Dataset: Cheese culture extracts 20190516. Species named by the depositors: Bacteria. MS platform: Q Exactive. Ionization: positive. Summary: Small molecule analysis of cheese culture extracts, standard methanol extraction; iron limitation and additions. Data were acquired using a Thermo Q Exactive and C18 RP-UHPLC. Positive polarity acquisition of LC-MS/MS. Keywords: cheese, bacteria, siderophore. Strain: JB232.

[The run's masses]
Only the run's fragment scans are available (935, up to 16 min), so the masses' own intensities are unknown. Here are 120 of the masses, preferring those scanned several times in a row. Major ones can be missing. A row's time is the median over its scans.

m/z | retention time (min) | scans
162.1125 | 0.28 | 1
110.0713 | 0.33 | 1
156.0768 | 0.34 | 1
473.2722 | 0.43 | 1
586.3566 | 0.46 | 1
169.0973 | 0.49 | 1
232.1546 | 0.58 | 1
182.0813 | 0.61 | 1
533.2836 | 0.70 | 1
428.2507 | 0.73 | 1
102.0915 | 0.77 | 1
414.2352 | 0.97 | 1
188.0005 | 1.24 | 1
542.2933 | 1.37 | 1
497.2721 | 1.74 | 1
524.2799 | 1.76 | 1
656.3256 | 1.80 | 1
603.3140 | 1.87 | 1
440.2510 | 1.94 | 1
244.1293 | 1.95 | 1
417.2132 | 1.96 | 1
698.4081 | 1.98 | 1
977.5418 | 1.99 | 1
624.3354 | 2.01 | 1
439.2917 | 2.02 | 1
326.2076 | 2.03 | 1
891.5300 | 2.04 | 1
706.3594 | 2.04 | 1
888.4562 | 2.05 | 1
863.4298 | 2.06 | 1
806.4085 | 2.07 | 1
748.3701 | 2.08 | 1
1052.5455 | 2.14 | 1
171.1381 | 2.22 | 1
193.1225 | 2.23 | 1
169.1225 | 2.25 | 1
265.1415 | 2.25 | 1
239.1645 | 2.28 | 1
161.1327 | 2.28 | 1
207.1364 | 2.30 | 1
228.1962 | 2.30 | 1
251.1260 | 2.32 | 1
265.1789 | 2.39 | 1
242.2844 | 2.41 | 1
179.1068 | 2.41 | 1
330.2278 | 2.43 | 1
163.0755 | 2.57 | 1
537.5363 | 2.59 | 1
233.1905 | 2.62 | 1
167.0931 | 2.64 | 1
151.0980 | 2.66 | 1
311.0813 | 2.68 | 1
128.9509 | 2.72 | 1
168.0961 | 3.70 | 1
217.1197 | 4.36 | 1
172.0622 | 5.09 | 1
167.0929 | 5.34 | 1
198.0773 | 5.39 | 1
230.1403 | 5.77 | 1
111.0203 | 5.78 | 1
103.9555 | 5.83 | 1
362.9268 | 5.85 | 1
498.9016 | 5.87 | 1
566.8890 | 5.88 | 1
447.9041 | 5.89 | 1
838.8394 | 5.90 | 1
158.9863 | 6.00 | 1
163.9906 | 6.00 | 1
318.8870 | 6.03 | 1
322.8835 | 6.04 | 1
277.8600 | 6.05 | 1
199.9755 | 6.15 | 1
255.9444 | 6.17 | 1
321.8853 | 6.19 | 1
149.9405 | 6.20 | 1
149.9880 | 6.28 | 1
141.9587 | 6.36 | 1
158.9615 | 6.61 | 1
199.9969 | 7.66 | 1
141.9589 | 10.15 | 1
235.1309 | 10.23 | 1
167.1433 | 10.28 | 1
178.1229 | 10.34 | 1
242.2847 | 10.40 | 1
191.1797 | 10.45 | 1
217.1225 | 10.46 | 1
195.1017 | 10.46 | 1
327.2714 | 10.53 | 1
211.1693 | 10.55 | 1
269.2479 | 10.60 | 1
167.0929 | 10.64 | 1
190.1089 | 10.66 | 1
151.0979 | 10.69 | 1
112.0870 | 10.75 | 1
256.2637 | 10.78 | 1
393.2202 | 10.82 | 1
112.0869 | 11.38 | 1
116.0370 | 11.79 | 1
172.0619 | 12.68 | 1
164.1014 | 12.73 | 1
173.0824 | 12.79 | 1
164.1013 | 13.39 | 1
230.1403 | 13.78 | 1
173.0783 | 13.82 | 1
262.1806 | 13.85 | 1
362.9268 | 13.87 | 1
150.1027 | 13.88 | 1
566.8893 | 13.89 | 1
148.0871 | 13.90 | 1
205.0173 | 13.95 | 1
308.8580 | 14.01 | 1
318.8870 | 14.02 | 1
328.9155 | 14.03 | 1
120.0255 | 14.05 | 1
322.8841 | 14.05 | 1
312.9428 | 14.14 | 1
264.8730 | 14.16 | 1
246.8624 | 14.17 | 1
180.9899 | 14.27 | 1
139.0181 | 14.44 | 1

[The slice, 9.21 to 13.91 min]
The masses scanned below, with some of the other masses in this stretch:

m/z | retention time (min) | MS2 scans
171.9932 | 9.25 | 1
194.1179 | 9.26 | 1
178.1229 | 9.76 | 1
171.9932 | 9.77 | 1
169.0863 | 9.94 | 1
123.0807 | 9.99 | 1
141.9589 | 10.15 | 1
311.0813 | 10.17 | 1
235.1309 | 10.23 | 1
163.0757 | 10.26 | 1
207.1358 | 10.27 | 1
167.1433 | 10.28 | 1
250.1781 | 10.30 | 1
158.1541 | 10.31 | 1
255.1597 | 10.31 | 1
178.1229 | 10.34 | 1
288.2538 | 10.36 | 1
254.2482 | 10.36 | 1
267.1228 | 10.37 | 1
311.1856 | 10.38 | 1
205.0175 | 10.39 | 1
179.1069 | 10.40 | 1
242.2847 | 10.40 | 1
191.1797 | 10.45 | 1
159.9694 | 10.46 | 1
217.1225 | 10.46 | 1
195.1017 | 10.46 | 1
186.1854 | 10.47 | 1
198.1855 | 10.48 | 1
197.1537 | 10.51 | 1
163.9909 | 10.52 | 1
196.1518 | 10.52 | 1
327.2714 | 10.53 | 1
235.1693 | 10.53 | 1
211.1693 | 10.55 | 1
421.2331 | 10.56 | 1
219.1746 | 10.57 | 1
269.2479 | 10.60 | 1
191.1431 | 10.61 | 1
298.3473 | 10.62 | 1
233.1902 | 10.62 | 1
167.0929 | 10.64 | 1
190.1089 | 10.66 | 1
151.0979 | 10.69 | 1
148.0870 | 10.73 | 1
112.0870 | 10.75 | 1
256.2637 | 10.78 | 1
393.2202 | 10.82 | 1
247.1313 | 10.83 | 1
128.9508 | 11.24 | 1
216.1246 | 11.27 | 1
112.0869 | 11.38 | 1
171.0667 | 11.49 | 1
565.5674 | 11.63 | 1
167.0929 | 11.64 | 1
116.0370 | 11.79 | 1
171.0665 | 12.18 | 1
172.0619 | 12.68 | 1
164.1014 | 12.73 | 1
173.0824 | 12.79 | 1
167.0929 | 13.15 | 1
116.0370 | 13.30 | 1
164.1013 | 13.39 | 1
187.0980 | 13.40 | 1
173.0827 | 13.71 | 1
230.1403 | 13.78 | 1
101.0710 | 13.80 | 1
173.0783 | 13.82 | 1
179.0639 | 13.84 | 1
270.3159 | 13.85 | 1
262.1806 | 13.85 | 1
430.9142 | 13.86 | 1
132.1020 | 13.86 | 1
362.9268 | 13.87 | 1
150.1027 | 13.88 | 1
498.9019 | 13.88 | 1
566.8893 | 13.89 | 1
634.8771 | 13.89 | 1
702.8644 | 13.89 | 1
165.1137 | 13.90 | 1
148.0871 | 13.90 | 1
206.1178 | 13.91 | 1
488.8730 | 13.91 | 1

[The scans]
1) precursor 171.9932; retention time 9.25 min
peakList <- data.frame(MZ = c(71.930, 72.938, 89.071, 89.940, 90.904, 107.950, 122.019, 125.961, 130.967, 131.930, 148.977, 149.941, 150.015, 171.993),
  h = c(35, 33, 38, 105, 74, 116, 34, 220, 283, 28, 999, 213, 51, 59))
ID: Reads as inorganic or metal-containing ion.

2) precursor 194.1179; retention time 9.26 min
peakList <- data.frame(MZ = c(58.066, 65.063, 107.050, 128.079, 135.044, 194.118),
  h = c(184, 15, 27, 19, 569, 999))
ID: [M]+ of C11H16NO2; a weak lead is (4-carboxyphenyl)methyl-trimethylazanium, C[N+](C)(C)Cc1ccc(C(=O)O)cc1 or something close to it.
Assigned peaks: 58.066: C3H8N+ loss of C8H8O2; 107.050: C7H7O+ loss of C4H9NO; 135.044: C8H7O2+ loss of C3H9N; 194.118: C11H16NO2+ precursor
Candidates for C11H16NO2 [M]+, with the chance of each: (4-carboxyphenyl)methyl-trimethylazanium, C[N+](C)(C)Cc1ccc(C(=O)O)cc1, p=0.35; (3-carboxyphenyl)methyl-trimethylazanium, C[N+](C)(C)Cc1cccc(C(=O)O)c1, p=0.06; other, p=0.59

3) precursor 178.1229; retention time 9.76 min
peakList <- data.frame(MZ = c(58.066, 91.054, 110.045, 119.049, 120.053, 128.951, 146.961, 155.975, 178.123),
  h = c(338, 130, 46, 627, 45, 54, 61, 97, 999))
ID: Composition C11H16NO+; not identified further.
Assigned peaks: 58.066: C3H8N+ loss of C8H8O; 91.054: C7H7+ loss of C4H9NO; 119.049: C8H7O+ loss of C3H9N; 178.123: C11H16NO+ precursor
Candidates for C11H16NO [M]+, with the chance of each: (3-formylphenyl)methyl-trimethylazanium, C[N+](C)(C)Cc1cccc(C=O)c1, p=0.25; (2-formylphenyl)methyl-trimethylazanium, C[N+](C)(C)Cc1ccccc1C=O, p=0.25; trimethyl(phenacyl)azanium, C[N+](C)(C)CC(=O)c1ccccc1, p=0.16; (4-formylphenyl)methyl-trimethylazanium, C[N+](C)(C)Cc1ccc(C=O)cc1, p=0.04; other, p=0.30

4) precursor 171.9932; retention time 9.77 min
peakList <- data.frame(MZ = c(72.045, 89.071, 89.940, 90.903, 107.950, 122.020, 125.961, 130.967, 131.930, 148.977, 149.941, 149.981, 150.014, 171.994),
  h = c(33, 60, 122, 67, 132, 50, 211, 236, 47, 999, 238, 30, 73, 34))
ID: Reads as inorganic or metal-containing ion.

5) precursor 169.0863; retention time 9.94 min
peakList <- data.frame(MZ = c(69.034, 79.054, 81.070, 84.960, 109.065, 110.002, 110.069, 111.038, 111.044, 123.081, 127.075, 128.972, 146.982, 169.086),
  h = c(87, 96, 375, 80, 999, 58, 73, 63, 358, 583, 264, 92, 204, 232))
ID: Likely formula C9H12O3 ([M+H]+, ion C9H13O3+).
Assigned peaks: 69.034: C4H5O+ loss of C5H8O2; 79.054: C6H7+ loss of C3H6O3; 81.070: C6H9+ loss of C3H4O3; 109.065: C7H9O+ loss of C2H4O2; 111.044: C6H7O2+ loss of C3H6O; 123.081: C8H11O+ loss of CH2O2; 127.075: C7H11O2+ loss of C2H2O; 169.086: C9H13O3+ precursor
Candidates for C9H12O3 [M+H]+, with the chance of each: 3-methyl-2-(3-oxobutyl)-2H-furan-5-one, CC(=O)CCC1OC(=O)C=C1C, p=0.18; 3,5-dimethyl-5-(2-oxopropyl)furan-2-one, CC(=O)CC1(C)C=C(C)C(=O)O1, p=0.14; CC(=O)CCC1=C(C)COC1=O (in silico), p=0.07; CC(=O)CC1OC(=O)C(C)=C1C (in silico), p=0.03; other, p=0.58

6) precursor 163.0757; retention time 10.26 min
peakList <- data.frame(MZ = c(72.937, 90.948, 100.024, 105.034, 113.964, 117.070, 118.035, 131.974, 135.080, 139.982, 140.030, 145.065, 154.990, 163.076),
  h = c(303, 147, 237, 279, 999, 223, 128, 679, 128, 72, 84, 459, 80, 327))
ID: Ion formula probably C10H11O2+. Some main peaks are unassigned, so the spectrum may be mixed.

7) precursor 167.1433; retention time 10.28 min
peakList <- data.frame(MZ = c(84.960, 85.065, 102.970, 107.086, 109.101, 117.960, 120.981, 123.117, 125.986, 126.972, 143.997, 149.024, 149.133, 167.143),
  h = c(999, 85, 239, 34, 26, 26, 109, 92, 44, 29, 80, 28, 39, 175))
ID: Composition C11H19O+; not identified further. A better scan would help confirm this. Some main peaks are unassigned, so the spectrum may be mixed.

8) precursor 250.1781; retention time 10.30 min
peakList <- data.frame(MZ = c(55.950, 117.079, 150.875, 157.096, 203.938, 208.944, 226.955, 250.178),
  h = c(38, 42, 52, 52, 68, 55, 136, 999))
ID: Reads as inorganic or metal-containing ion. A better scan would help confirm this.

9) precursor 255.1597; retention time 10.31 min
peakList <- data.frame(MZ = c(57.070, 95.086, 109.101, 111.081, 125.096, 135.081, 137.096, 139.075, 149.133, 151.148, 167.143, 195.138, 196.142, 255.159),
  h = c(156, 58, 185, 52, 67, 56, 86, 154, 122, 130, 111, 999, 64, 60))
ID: Likely formula C14H22O4 ([M+H]+, ion C14H23O4+).
Assigned peaks: 57.070: C4H9+ loss of C10H14O4; 95.086: C7H11+ loss of C7H12O4; 109.101: C8H13+ loss of C6H10O4; 111.081: C7H11O+ loss of C7H12O3; 125.096: C8H13O+ loss of C6H10O3; 135.081: C9H11O+ loss of C5H12O3; 137.096: C9H13O+ loss of C5H10O3; 139.075: C8H11O2+ loss of C6H12O2; 149.133: C11H17+ loss of C3H6O4; 151.148: C11H19+ loss of C3H4O4; 167.143: C11H19O+ loss of C3H4O3; 195.138: C12H19O2+ loss of C2H4O2; 255.159: C14H23O4+ precursor

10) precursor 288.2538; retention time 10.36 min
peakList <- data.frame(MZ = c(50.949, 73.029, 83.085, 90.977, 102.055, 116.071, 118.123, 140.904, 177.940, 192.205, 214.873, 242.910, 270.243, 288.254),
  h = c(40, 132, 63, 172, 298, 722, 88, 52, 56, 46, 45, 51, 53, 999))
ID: [M+H]+ of C16H33NO3; probably 2-(dodecylamino)-3-hydroxybutanoic acid, CCCCCCCCCCCCNC(C(=O)O)C(C)O or a near isomer.
Assigned peaks: 73.029: C3H5O2+; 83.085: C6H11+; 102.055: C4H8NO2+ loss of C12H26O; 116.071: C5H10NO2+ loss of C11H24O; 118.123: C6H16NO+ loss of C10H18O2; 270.243: C16H32NO2+ loss of H2O; 288.254: C16H34NO3+ precursor
Candidates for C16H33NO3 [M+H]+, with the chance of each: 2-(dodecylamino)-3-hydroxybutanoic acid, CCCCCCCCCCCCNC(C(=O)O)C(C)O, p=0.17; 3-[2-hydroxydodecyl(methyl)amino]propanoic acid, CCCCCCCCCCC(O)CN(C)CCC(=O)O, p=0.06; other, p=0.77

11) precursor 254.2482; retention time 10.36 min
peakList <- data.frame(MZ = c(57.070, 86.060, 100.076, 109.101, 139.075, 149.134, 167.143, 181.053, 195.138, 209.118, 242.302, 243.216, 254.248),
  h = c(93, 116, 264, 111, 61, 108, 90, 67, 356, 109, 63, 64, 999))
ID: Low-mass fragments fit 109.101 C8H13+, 100.076 C5H10NO+, 86.060 C4H8NO+, 57.070 C4H9+. No formula scored well. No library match.

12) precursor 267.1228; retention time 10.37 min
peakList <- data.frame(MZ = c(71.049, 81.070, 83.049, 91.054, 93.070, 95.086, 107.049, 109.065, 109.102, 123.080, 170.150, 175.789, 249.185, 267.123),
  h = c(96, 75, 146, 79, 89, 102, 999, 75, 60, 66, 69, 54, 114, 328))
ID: Composition C14H19O5+; not identified further.
Assigned peaks: 71.049: C4H7O+ loss of C10H12O4; 81.070: C6H9+ loss of C8H10O5; 83.049: C5H7O+ loss of C9H12O4; 91.054: C7H7+ loss of C7H12O5; 93.070: C7H9+ loss of C7H10O5; 95.086: C7H11+ loss of C7H8O5; 107.049: C7H7O+ loss of C7H12O4; 109.065: C7H9O+ loss of C7H10O4; 109.102: C8H13+ loss of C6H6O5; 123.080: C8H11O+ loss of C6H8O4; 267.123: C14H19O5+ precursor

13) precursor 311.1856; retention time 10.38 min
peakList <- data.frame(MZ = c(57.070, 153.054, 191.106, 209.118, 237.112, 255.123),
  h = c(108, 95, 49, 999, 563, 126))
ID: Likely formula C17H26O5 ([M+H]+, ion C17H27O5+).
Assigned peaks: 57.070: C4H9+; 153.054: C8H9O3+ loss of C9H18O2; 191.106: C12H15O2+ loss of C5H12O3; 209.118: C12H17O3+ loss of C5H10O2; 237.112: C13H17O4+ loss of C4H10O; 255.123: C13H19O5+ loss of C4H8

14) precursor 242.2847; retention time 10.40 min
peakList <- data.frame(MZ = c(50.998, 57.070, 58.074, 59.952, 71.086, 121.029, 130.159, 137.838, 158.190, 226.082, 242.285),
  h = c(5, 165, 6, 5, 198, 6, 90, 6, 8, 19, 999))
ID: Composition C16H36N+; not identified further. Class: Organonitrogen compounds.
Assigned peaks: 57.070: C4H9+ loss of C12H27N; 71.086: C5H11+ loss of C11H25N; 130.159: C8H20N+ loss of C8H16; 158.190: C10H24N+ loss of C6H12; 242.285: C16H36N+ precursor

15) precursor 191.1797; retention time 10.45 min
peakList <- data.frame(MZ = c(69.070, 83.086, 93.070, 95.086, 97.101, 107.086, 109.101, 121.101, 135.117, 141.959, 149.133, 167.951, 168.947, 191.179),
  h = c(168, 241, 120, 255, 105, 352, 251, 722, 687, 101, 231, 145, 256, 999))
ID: Composition C14H23+; not identified further.
Assigned peaks: 69.070: C5H9+ loss of C9H14; 83.086: C6H11+ loss of C8H12; 93.070: C7H9+ loss of C7H14; 95.086: C7H11+ loss of C7H12; 97.101: C7H13+ loss of C7H10; 107.086: C8H11+ loss of C6H12; 109.101: C8H13+ loss of C6H10; 121.101: C9H13+ loss of C5H10; 135.117: C10H15+ loss of C4H8; 149.133: C11H17+ loss of C3H6; 191.179: C14H23+ precursor

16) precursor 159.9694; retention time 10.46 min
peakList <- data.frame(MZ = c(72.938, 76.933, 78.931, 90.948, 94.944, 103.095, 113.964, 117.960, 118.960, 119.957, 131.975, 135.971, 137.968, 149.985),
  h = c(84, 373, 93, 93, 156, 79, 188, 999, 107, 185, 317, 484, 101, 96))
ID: Reads as inorganic or metal-containing ion.

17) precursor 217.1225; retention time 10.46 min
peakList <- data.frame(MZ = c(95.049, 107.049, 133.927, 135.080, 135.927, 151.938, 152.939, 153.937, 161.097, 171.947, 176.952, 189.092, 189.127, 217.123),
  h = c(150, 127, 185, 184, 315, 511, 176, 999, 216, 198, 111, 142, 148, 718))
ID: Composition C14H17O2+; not identified further. Another ion of the same compound would help confirm this.

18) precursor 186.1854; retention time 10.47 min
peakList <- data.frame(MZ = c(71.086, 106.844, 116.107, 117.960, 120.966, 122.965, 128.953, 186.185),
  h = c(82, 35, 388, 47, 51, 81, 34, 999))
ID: Likely formula C11H23NO ([M+H]+, ion C11H24NO+).
Assigned peaks: 71.086: C5H11+ loss of C6H13NO; 116.107: C6H14NO+ loss of C5H10; 186.185: C11H24NO+ precursor
Candidates for C11H23NO [M+H]+, with the chance of each: CCC(C)CNC(=O)C(C)C(C)C (in silico), p=0.15; 3-methyl-N-(2-methylbutyl)pentanamide, CCC(C)CNC(=O)CC(C)CC, p=0.06; 2,3-dimethyl-N-(3-methylbutyl)butanamide, CC(C)CCNC(=O)C(C)C(C)C, p=0.03; N-[(2S)-2-methylbutyl]hexanamide, CCCCCC(=O)NCC(C)CC, p=0.03; other, p=0.73

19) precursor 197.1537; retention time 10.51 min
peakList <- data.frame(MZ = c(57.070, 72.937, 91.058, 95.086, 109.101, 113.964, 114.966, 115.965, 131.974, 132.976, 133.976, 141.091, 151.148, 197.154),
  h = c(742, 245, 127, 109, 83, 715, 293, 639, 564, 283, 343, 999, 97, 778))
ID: Composition C12H21O2+; not identified further. A better scan would help confirm this. Some main peaks are unassigned, so the spectrum may be mixed.

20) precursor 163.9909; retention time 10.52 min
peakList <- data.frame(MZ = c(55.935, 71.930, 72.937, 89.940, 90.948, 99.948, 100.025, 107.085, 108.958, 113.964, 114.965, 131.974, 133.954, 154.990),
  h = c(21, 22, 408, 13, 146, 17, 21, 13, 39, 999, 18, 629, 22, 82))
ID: Reads as inorganic or metal-containing ion.

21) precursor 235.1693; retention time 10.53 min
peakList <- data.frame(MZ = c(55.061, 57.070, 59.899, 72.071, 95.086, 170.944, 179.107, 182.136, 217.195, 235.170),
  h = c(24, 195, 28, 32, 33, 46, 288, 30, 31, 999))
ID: [M+H]+ of C15H22O2; a weak lead is 3,5-Ditert-butyl-4-hydroxybenzaldehyde, CC(C)(C)c1cc(C=O)cc(C(C)(C)C)c1O or something close to it.
Assigned peaks: 57.070: C4H9+ loss of C11H14O2; 95.086: C7H11+ loss of C8H12O2; 179.107: C11H15O2+ loss of C4H8; 235.170: C15H23O2+ precursor
Candidates for C15H22O2 [M+H]+, with the chance of each: 3,5-Ditert-butyl-4-hydroxybenzaldehyde, CC(C)(C)c1cc(C=O)cc(C(C)(C)C)c1O, p=0.50; 3,5-Di-tert-butylsalicylaldehyde, CC(C)(C)c1cc(C=O)c(O)c(C(C)(C)C)c1, p=0.06; other, p=0.44

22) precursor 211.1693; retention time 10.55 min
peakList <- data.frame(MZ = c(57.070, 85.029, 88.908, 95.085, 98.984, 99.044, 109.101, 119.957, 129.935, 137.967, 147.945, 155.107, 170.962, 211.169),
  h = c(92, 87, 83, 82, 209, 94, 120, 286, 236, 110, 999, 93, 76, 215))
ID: Ion formula probably C13H23O2+. The call may need more than this one scan. Some main peaks are unassigned, so the spectrum may be mixed.

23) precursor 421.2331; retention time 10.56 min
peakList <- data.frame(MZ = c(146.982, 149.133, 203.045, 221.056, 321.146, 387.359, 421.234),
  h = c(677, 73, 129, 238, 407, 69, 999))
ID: Likely formula C18H39O7P ([M+Na]+, ion C18H39NaO7P+). Class: Organic phosphoric acids and derivatives.
Assigned peaks: 146.982: C2H5NaO4P+; 149.133: C11H17+; 203.045: C6H13NaO4P+; 421.234: C18H39NaO7P+ precursor

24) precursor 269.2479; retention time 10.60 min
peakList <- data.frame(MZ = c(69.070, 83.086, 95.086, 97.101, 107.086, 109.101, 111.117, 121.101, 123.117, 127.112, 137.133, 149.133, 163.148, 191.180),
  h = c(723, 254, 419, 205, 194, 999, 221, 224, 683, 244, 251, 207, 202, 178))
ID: Likely formula C17H32O2 ([M+H]+, ion C17H33O2+).
Assigned peaks: 69.070: C5H9+; 83.086: C6H11+ loss of C11H22O2; 95.086: C7H11+ loss of C10H22O2; 97.101: C7H13+ loss of C10H20O2; 107.086: C8H11+; 109.101: C8H13+ loss of C9H20O2; 111.117: C8H15+ loss of C9H18O2; 121.101: C9H13+; 123.117: C9H15+ loss of C8H18O2; 127.112: C8H15O+ loss of C9H18O; 137.133: C10H17+ loss of C7H16O2; 191.180: C14H23+
Candidates for C17H32O2 [M+H]+, with the chance of each: CC(O)CC1C(C)(O)CCC2C(C)(C)CCCC21C, p=0.16; other, p=0.84

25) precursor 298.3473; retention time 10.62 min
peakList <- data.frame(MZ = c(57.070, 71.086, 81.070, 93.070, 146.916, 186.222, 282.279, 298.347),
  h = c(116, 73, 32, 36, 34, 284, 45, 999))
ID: Composition C20H44N+; not identified further. Class: Organonitrogen compounds.
Assigned peaks: 57.070: C4H9+; 71.086: C5H11+; 186.222: C12H28N+ loss of C8H16; 298.347: C20H44N+ precursor

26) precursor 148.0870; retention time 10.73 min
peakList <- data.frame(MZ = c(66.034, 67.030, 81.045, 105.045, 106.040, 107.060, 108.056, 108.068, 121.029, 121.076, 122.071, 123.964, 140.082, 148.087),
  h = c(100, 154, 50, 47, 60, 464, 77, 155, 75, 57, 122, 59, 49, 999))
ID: Composition C8H10N3+; not identified further.
Assigned peaks: 66.034: C4H4N+ loss of C4H6N2; 67.030: C3H3N2+ loss of C5H7N; 81.045: C4H5N2+ loss of C4H5N; 105.045: C6H5N2+ loss of C2H5N; 106.040: C5H4N3+ loss of C3H6; 107.060: C6H7N2+ loss of C2H3N; 108.056: C5H6N3+ loss of C3H4; 108.068: C6H8N2+•; 121.076: C7H9N2+ loss of HCN; 122.071: C6H8N3+ loss of C2H2; 148.087: C8H10N3+ precursor

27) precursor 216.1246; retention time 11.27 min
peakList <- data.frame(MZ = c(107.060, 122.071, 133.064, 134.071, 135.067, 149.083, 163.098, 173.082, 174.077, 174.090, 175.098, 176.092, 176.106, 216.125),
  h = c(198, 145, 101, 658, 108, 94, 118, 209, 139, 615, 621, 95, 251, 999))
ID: Composition C11H14N5+; not identified further.
Assigned peaks: 107.060: C6H7N2+ loss of C5H7N3; 122.071: C6H8N3+ loss of C5H6N2; 133.064: C7H7N3+•; 134.071: C7H8N3+ loss of C4H6N2; 135.067: C6H7N4+ loss of C5H7N; 149.083: C7H9N4+ loss of C4H5N; 163.098: C8H11N4+ loss of C3H3N; 173.082: C9H9N4+ loss of C2H5N; 174.077: C8H8N5+ loss of C3H6; 174.090: C9H10N4+•; 175.098: C9H11N4+ loss of C2H3N; 176.106: C9H12N4+•; 216.125: C11H14N5+ precursor

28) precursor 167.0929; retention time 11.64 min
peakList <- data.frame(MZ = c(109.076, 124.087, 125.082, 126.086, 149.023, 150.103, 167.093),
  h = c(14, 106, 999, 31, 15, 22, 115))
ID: Likely formula C7H10N4O ([M+H]+, ion C7H11N4O+). Class: Organonitrogen compounds.
Assigned peaks: 124.087: C6H10N3+ loss of HNCO; 125.082: C5H9N4+ loss of C2H2O; 167.093: C7H11N4O+ precursor
Candidates for C7H10N4O [M+H]+, with the chance of each: CC(=O)Nc1nc(C)nc(C)n1 (in silico), p=0.06; CC(=O)Nc1nnc(C)c(C)n1 (in silico), p=0.05; N-[6-(methylamino)pyrimidin-4-yl]acetamide, CNc1cc(NC(C)=O)ncn1, p=0.04; other, p=0.85

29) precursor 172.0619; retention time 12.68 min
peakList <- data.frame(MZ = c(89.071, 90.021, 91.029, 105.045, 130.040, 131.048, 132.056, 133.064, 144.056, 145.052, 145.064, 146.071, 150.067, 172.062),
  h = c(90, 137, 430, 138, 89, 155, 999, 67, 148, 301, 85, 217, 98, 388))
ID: Formula only (level 4): C8H5N5, [M+H]+.
Assigned peaks: 91.029: C5H3N2+ loss of C3H3N3; 105.045: C6H5N2+ loss of C2HN3; 130.040: C7H4N3+ loss of CH2N2; 131.048: C7H5N3+•; 132.056: C7H6N3+ loss of CN2; 145.052: C7H5N4+ loss of HCN; 172.062: C8H6N5+ precursor

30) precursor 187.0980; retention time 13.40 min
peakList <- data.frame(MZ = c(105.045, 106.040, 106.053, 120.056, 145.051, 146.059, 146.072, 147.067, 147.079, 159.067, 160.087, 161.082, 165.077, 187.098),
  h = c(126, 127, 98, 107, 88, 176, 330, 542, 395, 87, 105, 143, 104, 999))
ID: Ion formula probably C10H11N4+.
Assigned peaks: 105.045: C6H5N2+ loss of C4H6N2; 106.040: C5H4N3+ loss of C5H7N; 106.053: C6H6N2+•; 120.056: C6H6N3+ loss of C4H5N; 145.051: C7H5N4+ loss of C3H6; 146.059: C7H6N4+•; 146.072: C8H8N3+ loss of C2H3N; 147.067: C7H7N4+ loss of C3H4; 147.079: C8H9N3+•; 159.067: C8H7N4+ loss of C2H4; 160.087: C9H10N3+ loss of HCN; 161.082: C8H9N4+ loss of C2H2; 187.098: C10H11N4+ precursor

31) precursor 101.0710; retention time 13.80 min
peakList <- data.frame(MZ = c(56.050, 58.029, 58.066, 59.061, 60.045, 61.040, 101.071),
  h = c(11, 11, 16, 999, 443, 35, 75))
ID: Composition C4H9N2O+; not identified further. Class: Carboxylic acids and derivatives.
Assigned peaks: 59.061: C2H7N2+ loss of C2H2O; 60.045: C2H6NO+ loss of C2H3N; 101.071: C4H9N2O+ precursor

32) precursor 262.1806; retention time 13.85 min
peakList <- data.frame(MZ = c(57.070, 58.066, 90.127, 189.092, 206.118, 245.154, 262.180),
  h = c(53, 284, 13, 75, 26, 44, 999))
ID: Composition C16H24NO2+; not identified further.
Assigned peaks: 57.070: C4H9+; 58.066: C3H8N+; 189.092: C12H13O2+ loss of C4H11N; 206.118: C12H16NO2+ loss of C4H8; 245.154: C16H21O2+ loss of NH3; 262.180: C16H24NO2+ precursor

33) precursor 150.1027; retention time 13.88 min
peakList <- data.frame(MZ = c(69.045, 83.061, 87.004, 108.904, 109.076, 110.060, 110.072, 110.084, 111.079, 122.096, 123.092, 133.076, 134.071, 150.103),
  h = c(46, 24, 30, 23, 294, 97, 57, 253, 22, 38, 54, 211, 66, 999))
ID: Composition C8H12N3+; not identified further.
Assigned peaks: 69.045: C3H5N2+ loss of C5H7N; 83.061: C4H7N2+ loss of C4H5N; 109.076: C6H9N2+ loss of C2H3N; 123.092: C7H11N2+ loss of HCN; 133.076: C8H9N2+ loss of NH3; 134.071: C7H8N3+ loss of CH4; 150.103: C8H12N3+ precursor

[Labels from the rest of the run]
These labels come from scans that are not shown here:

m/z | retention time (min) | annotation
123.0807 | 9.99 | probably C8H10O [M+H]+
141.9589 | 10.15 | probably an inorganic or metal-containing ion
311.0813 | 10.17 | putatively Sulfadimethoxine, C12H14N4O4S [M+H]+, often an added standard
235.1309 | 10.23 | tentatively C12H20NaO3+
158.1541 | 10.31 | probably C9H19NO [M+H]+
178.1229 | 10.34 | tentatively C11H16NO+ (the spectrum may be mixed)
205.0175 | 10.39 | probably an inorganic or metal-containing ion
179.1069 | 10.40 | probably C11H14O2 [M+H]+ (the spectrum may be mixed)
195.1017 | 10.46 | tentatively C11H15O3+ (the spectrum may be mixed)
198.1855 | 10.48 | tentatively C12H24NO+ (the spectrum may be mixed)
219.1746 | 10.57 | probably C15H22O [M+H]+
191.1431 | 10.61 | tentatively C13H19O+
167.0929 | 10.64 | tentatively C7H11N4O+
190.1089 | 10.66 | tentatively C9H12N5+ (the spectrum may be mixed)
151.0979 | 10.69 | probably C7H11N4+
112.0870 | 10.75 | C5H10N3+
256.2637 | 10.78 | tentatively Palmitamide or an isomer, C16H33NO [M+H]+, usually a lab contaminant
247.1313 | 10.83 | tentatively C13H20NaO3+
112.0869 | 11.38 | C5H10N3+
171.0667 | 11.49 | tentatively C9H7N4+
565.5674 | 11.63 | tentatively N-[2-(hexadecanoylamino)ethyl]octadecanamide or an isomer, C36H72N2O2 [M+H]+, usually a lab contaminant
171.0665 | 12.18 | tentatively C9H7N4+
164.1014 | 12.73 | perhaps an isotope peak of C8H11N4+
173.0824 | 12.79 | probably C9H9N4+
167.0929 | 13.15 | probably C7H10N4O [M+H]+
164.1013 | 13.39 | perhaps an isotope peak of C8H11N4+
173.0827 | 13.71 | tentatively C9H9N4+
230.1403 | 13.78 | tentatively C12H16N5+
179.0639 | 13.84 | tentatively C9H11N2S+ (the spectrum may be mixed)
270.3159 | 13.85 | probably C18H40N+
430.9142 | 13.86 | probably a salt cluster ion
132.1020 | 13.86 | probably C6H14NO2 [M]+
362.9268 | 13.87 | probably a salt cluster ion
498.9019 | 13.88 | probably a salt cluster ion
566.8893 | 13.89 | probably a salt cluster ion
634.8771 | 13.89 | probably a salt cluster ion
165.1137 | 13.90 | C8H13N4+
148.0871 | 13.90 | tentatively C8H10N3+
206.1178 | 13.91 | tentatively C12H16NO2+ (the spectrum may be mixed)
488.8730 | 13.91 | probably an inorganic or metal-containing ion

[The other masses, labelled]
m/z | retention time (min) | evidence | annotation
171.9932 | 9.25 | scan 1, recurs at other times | probably an inorganic or metal-containing ion (perhaps background, or a peak's tail)
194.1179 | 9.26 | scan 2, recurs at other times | tentatively (4-carboxyphenyl)methyl-trimethylazanium or an isomer, C11H16NO2 [M]+, usually a lab contaminant (perhaps background, or a peak's tail)
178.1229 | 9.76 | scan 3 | C11H16NO+
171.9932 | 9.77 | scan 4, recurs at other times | probably an inorganic or metal-containing ion (perhaps background, or a peak's tail)
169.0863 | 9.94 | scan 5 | probably C9H12O3 [M+H]+
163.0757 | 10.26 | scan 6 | tentatively C10H11O2+ (the spectrum may be mixed)
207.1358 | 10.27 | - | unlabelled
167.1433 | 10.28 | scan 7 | probably C11H19O+ (the spectrum may be mixed)
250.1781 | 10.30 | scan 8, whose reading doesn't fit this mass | unlabelled
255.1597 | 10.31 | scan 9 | probably C14H22O4 [M+H]+
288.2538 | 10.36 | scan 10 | likely 2-(dodecylamino)-3-hydroxybutanoic acid or an isomer, C16H33NO3 [M+H]+
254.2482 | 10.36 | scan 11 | unlabelled
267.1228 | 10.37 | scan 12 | C14H19O5+
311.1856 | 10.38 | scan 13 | probably C17H26O5 [M+H]+
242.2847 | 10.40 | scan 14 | C16H36N+
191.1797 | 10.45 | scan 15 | C14H23+
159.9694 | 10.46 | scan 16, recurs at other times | probably an inorganic or metal-containing ion (perhaps background, or a peak's tail)
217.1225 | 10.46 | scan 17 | probably C14H17O2+
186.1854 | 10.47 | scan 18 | probably C11H23NO [M+H]+
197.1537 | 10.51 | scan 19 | probably C12H21O2+ (the spectrum may be mixed)
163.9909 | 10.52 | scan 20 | probably an inorganic or metal-containing ion
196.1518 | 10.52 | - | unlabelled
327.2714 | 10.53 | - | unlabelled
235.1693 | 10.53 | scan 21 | tentatively 3,5-Ditert-butyl-4-hydroxybenzaldehyde or an isomer, C15H22O2 [M+H]+, usually a lab contaminant
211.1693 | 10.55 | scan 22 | tentatively C13H23O2+ (the spectrum may be mixed)
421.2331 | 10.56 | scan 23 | probably C18H39O7P [M+Na]+
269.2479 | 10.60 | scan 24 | probably C17H32O2 [M+H]+
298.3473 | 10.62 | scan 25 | C20H44N+
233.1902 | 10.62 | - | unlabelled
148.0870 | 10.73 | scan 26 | C8H10N3+
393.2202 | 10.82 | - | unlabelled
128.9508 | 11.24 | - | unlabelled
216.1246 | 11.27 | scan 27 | C11H14N5+
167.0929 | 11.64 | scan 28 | probably C7H10N4O [M+H]+
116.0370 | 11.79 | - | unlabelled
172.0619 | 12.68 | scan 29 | probably C8H5N5 [M+H]+
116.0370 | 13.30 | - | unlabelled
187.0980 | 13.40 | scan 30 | tentatively C10H11N4+
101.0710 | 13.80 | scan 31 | C4H9N2O+
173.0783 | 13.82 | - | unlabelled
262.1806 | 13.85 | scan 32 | C16H24NO2+
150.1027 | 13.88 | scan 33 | C8H12N3+
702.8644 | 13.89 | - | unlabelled